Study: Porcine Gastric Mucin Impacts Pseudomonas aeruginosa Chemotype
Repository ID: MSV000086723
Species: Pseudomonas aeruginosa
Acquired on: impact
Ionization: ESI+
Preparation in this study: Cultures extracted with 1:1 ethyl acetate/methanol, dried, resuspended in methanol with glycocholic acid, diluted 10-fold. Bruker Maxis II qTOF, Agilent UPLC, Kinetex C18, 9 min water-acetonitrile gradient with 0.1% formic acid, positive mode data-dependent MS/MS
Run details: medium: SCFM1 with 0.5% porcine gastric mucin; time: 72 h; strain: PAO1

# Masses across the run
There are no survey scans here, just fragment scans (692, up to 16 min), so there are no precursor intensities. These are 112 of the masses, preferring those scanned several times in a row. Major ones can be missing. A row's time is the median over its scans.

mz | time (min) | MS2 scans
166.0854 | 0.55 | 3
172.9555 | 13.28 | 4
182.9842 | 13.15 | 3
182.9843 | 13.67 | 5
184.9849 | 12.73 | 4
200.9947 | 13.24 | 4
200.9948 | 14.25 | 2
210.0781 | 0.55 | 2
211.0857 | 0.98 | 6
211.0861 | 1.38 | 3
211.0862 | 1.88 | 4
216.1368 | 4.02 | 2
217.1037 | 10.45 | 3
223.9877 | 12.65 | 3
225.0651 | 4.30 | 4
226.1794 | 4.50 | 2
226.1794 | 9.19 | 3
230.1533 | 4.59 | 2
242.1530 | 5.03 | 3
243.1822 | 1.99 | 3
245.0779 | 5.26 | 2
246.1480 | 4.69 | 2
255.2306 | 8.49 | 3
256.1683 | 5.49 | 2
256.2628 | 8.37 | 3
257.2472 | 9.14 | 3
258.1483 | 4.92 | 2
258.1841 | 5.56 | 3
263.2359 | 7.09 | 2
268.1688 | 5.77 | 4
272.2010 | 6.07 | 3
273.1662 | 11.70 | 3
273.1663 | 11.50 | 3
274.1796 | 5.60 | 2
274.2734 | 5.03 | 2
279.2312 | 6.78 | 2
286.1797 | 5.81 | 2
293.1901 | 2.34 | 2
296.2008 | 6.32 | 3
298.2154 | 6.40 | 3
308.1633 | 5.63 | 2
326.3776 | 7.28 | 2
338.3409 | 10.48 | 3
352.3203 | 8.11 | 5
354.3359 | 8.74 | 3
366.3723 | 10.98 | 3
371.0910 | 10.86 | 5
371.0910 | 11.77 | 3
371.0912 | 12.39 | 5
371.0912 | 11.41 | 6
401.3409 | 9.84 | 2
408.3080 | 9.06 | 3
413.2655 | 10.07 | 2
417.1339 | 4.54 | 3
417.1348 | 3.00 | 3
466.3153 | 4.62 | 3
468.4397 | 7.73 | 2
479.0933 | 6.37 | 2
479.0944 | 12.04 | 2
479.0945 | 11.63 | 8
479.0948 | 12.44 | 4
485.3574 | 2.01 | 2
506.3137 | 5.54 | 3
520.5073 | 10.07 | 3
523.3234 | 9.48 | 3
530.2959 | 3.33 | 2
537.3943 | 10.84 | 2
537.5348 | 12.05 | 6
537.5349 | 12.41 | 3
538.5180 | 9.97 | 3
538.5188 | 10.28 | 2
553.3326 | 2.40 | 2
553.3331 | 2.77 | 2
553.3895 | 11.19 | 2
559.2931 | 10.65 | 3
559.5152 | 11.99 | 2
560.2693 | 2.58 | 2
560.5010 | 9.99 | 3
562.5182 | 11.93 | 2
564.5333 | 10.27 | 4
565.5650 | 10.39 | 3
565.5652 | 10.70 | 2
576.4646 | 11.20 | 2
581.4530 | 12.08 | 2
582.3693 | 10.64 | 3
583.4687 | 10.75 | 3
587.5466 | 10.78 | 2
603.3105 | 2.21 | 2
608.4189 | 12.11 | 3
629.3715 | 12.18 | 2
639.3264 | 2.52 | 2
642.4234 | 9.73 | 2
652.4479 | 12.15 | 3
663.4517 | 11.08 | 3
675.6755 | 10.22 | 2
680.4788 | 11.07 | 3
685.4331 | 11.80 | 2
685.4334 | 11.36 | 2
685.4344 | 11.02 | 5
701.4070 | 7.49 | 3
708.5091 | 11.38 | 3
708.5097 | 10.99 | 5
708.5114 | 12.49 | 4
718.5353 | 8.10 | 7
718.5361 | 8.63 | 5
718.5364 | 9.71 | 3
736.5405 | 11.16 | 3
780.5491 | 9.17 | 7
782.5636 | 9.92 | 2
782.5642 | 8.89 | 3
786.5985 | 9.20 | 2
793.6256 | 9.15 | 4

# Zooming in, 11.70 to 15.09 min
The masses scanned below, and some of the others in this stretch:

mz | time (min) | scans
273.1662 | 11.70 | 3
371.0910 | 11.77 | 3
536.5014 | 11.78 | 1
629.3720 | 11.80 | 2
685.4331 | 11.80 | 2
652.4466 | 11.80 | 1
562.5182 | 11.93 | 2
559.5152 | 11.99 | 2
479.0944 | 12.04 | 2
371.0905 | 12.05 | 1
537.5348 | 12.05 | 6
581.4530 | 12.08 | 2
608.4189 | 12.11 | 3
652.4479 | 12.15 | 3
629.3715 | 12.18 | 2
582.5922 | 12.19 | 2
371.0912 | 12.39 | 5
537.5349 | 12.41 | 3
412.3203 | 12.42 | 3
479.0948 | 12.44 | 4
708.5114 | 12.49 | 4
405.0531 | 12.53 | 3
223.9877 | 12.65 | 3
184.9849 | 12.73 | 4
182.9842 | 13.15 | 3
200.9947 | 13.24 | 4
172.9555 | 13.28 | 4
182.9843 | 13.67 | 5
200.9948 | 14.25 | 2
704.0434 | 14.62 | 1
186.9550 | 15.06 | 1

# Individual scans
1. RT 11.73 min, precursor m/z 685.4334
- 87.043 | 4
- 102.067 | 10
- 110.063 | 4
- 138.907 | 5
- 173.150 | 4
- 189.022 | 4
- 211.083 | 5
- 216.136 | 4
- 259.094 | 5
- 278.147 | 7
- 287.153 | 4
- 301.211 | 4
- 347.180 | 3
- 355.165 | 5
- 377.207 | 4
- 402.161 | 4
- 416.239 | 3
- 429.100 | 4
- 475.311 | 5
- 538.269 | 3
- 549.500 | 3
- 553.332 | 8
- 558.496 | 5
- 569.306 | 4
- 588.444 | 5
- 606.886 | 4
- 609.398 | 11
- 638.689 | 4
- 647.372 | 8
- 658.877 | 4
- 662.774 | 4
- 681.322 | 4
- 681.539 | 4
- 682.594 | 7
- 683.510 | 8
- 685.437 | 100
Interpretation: Ion formula C42H63NaO4P+; adduct and structure open. Another ion of the same compound would help confirm this.

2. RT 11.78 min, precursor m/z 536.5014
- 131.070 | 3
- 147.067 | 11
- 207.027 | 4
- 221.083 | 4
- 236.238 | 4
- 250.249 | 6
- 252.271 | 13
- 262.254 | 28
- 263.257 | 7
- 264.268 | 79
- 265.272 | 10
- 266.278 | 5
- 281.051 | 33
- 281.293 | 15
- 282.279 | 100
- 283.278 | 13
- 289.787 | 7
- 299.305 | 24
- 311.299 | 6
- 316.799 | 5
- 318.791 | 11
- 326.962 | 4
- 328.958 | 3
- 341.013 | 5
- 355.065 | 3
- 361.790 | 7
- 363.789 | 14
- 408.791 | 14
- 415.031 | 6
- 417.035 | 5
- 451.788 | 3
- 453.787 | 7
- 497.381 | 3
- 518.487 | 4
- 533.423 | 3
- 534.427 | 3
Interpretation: Fragments are those of a ceramide. Mass fits Cer 34:2;O2, C34H65NO3, as [M+H]+.
Fragment ions:
282.279 C18H36NO+
264.268 C18H34N+

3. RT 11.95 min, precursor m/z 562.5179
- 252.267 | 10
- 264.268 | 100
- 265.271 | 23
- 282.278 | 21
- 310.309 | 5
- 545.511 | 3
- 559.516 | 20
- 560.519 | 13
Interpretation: Cer 18:1;O2/18:2, C36H67NO3, [M+H]+; ceramide by its class-specific fragments.
Fragment ions:
310.309 C20H40NO+
282.278 C18H36NO+
264.268 C18H34N+
252.267 C17H34N+

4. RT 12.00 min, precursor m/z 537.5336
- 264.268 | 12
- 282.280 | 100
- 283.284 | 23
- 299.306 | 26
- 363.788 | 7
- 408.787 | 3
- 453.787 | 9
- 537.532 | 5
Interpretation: Tentatively N-[2-(hexadecanoylamino)ethyl]hexadecanamide, CCCCCCCCCCCCCCCC(=O)NCCNC(=O)CCCCCCCCCCCCCCC or a related isomer (C34H68N2O2, [M+H]+). Estimated probability 0.51.
Ranked candidates for C34H68N2O2 [M+H]+:
N-[2-(hexadecanoylamino)ethyl]hexadecanamide, CCCCCCCCCCCCCCCC(=O)NCCNC(=O)CCCCCCCCCCCCCCC: 0.37
18-(hexadecanoylamino)octadecanamide, CCCCCCCCCCCCCCCC(=O)NCCCCCCCCCCCCCCCCCC(N)=O: 0.05
N-[1-(hexadecanoylamino)ethyl]hexadecanamide, CCCCCCCCCCCCCCCC(=O)NC(C)NC(=O)CCCCCCCCCCCCCCC: 0.04
2-pentyl-N-[2-(2-pentylundecanoylamino)ethyl]undecanamide, CCCCCCCCCC(CCCCC)C(=O)NCCNC(=O)C(CCCCC)CCCCCCCCC: 0.03
not listed: 0.51
Fragment ions:
537.532 precursor
299.306 C18H39N2O+
282.280 C18H36NO+
264.268 C18H34N+

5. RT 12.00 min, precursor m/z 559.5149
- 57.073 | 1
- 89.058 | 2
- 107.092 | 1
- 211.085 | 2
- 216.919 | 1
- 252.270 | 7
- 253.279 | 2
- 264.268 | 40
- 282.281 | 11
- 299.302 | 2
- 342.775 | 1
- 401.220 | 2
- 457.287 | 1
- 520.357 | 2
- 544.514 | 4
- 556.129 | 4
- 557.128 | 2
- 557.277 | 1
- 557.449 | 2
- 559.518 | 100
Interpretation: Elutes with scan 4, and together they fit one molecule, C34H68N2O2, as [M+H]+ there and [M+Na]+ here. Tentatively N-[2-(hexadecanoylamino)ethyl]hexadecanamide, CCCCCCCCCCCCCCCC(=O)NCCNC(=O)CCCCCCCCCCCCCCC or a related isomer (C34H68N2O2, [M+Na]+). Another ion of the same compound would help confirm this. Estimated probability 0.62.
Fragment ions:
559.518 precursor
264.268 C18H34N+

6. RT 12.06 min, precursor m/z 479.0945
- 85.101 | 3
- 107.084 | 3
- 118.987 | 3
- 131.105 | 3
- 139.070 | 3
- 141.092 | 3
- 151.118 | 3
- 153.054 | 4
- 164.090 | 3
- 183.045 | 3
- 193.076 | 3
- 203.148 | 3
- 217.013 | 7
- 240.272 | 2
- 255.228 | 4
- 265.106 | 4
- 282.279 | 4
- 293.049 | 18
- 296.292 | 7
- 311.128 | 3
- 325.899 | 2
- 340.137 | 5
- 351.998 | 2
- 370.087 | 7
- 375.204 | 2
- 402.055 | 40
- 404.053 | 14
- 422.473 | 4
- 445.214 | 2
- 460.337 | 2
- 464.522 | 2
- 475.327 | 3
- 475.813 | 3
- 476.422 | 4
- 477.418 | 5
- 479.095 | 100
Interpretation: Tentative composition C30H23S3+. This scan alone may not settle the call.

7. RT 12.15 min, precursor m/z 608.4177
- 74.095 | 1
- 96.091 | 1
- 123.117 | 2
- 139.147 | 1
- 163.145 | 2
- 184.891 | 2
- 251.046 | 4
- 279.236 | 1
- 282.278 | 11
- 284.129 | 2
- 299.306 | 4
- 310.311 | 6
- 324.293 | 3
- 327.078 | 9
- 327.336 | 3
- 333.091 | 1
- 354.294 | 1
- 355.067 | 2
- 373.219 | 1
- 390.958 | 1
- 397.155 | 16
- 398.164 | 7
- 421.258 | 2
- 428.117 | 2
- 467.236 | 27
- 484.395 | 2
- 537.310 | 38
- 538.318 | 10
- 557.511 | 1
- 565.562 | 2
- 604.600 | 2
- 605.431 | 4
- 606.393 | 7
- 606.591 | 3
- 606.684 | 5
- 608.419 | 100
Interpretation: Tentative composition C36H60NNaO3P+. Another ion of the same compound would help confirm this.

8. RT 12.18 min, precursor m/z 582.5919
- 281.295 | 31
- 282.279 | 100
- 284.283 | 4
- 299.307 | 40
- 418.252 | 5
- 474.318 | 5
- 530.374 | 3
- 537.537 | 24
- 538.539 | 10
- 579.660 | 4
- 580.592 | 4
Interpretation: Tentative composition C36H76N3O2+. Another ion of the same compound would help confirm this. Estimated probability 0.79.
Fragment ions:
282.279 C18H36NO+
281.295 C18H37N2+

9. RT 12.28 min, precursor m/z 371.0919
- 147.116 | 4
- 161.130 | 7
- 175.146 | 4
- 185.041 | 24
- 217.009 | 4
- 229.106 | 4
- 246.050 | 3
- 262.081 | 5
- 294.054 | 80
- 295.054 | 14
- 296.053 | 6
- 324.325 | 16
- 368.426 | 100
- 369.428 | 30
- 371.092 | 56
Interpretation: Tentative composition C24H19S2+.

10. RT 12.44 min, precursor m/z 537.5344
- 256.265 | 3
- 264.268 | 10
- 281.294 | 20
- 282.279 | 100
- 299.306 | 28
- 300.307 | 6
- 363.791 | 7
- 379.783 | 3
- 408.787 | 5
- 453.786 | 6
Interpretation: Tentatively N-[2-(hexadecanoylamino)ethyl]hexadecanamide, CCCCCCCCCCCCCCCC(=O)NCCNC(=O)CCCCCCCCCCCCCCC or a related isomer (C34H68N2O2, [M+H]+). Estimated probability 0.59. Class: Fatty Acyls. This scan alone may not settle the call.
Fragment ions:
299.306 C18H39N2O+
282.279 C18H36NO+
281.294 C18H37N2+
264.268 C18H34N+

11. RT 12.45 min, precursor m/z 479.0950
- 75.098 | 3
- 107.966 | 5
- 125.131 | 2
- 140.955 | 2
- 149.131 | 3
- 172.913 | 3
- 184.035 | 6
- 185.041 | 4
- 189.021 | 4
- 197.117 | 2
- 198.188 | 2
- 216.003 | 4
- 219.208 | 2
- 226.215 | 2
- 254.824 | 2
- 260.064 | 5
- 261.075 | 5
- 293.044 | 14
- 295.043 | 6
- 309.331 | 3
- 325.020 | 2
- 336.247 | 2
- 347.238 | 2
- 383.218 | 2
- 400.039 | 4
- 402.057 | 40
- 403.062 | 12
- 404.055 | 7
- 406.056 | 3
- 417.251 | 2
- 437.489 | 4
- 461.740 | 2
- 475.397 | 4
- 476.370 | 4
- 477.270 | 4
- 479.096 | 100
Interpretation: Ion C30H23S3+, likely [M]+ of C30H23S3; structure open. This scan alone may not settle the call. Estimated probability 0.87.
Ranked candidates for C30H23S3 [M]+:
phenyl-bis(4-phenylsulfanylphenyl)sulfanium, c1ccc(Sc2ccc([S+](c3ccccc3)c3ccc(Sc4ccccc4)cc3)cc2)cc1: 0.41
c1ccc(Sc2ccc(Sc3ccc([S+](c4ccccc4)c4ccccc4)cc3)cc2)cc1: 0.08
not listed: 0.51
Fragment ions:
479.096 precursor
402.057 C24H18S3+•
293.044 C18H13S2+
260.064 C18H12S+•
185.041 C12H9S+

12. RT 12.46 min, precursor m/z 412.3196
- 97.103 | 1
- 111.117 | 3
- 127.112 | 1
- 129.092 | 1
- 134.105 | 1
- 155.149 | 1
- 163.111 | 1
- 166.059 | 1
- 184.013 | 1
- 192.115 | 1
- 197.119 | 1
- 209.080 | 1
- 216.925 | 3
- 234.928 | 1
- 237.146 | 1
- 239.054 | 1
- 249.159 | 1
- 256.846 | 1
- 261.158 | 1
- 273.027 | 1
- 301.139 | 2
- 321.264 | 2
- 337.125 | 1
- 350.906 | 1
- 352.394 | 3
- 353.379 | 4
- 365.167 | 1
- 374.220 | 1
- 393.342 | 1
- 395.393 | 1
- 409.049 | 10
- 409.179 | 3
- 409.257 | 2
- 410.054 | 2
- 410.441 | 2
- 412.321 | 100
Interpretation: Tentative composition C27H42NO2+.

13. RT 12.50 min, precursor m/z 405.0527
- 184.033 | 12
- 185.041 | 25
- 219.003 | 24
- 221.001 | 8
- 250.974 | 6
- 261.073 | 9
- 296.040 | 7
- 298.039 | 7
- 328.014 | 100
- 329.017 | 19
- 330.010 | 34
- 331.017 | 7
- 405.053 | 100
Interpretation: Ion C24H18ClS2+, likely [M]+ of C24H18ClS2; structure open. Estimated probability 0.87.
Ranked candidates for C24H18ClS2 [M]+:
Clc1ccc(Sc2ccc([S+](c3ccccc3)c3ccccc3)cc2)cc1 (in silico): 0.18
(4-chlorophenyl)-phenyl-(4-phenylsulfanylphenyl)sulfanium, Clc1ccc([S+](c2ccccc2)c2ccc(Sc3ccccc3)cc2)cc1: 0.08
not listed: 0.74
Fragment ions:
405.053 precursor
328.014 C18H13ClS2+•
261.073 C18H13S+
250.974 C12H8ClS2+
219.003 C12H8ClS+
185.041 C12H9S+
184.033 C12H8S+•

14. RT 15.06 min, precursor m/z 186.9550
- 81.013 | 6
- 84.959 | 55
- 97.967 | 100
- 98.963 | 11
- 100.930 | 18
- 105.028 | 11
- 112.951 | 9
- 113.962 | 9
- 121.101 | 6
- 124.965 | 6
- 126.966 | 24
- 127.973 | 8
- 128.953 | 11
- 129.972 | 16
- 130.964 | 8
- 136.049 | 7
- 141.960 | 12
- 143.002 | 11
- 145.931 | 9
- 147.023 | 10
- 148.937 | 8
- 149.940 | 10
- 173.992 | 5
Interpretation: Reads as inorganic or metal-containing ion. Estimated probability 0.65.

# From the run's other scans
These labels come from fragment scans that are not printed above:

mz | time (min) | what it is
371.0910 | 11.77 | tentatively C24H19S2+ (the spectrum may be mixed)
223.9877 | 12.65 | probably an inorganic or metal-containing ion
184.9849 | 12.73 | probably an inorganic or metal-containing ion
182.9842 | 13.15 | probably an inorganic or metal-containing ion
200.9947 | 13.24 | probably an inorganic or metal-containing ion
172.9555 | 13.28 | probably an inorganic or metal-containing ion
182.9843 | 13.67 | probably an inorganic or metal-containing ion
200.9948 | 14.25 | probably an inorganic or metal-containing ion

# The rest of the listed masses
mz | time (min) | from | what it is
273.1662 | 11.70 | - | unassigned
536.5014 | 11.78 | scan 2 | Cer 34:2;O2, C34H65NO3 [M+H]+
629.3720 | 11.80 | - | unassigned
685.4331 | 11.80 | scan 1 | probably C42H63NaO4P+
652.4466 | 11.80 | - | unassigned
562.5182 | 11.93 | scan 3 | Cer 18:1;O2/18:2, C36H67NO3 [M+H]+
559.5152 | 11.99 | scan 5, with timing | probably [M+Na]+ of the molecule that gives 537.5348 (tentatively N-[2-(hexadecanoylamino)ethyl]hexadecanamide or an isomer), usually a lab contaminant
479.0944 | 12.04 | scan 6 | tentatively C30H23S3+
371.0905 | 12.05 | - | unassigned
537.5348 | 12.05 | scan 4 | tentatively N-[2-(hexadecanoylamino)ethyl]hexadecanamide or an isomer, C34H68N2O2 [M+H]+, usually a lab contaminant
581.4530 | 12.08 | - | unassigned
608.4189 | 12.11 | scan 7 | tentatively C36H60NNaO3P+
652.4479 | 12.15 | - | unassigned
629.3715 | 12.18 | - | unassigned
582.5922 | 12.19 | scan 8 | tentatively C36H76N3O2+
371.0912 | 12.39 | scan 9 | tentatively C24H19S2+
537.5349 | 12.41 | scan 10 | tentatively N-[2-(hexadecanoylamino)ethyl]hexadecanamide or an isomer, C34H68N2O2 [M+H]+, usually a lab contaminant
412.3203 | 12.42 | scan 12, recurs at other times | tentatively C27H42NO2+ (perhaps background, or a peak's tail)
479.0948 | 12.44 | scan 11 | probably C30H23S3 [M]+
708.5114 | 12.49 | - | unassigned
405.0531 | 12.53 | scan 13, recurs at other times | probably C24H18ClS2 [M]+ (perhaps background, or a peak's tail)
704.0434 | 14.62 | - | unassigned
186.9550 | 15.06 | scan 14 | probably an inorganic or metal-containing ion

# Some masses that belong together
- At 12.05 min, 2 masses probably come from one molecule, tentatively N-[2-(hexadecanoylamino)ethyl]hexadecanamide or an isomer (C34H68N2O2), usually a lab contaminant: 537.5348 [M+H]+ and 559.5152 [M+Na]+.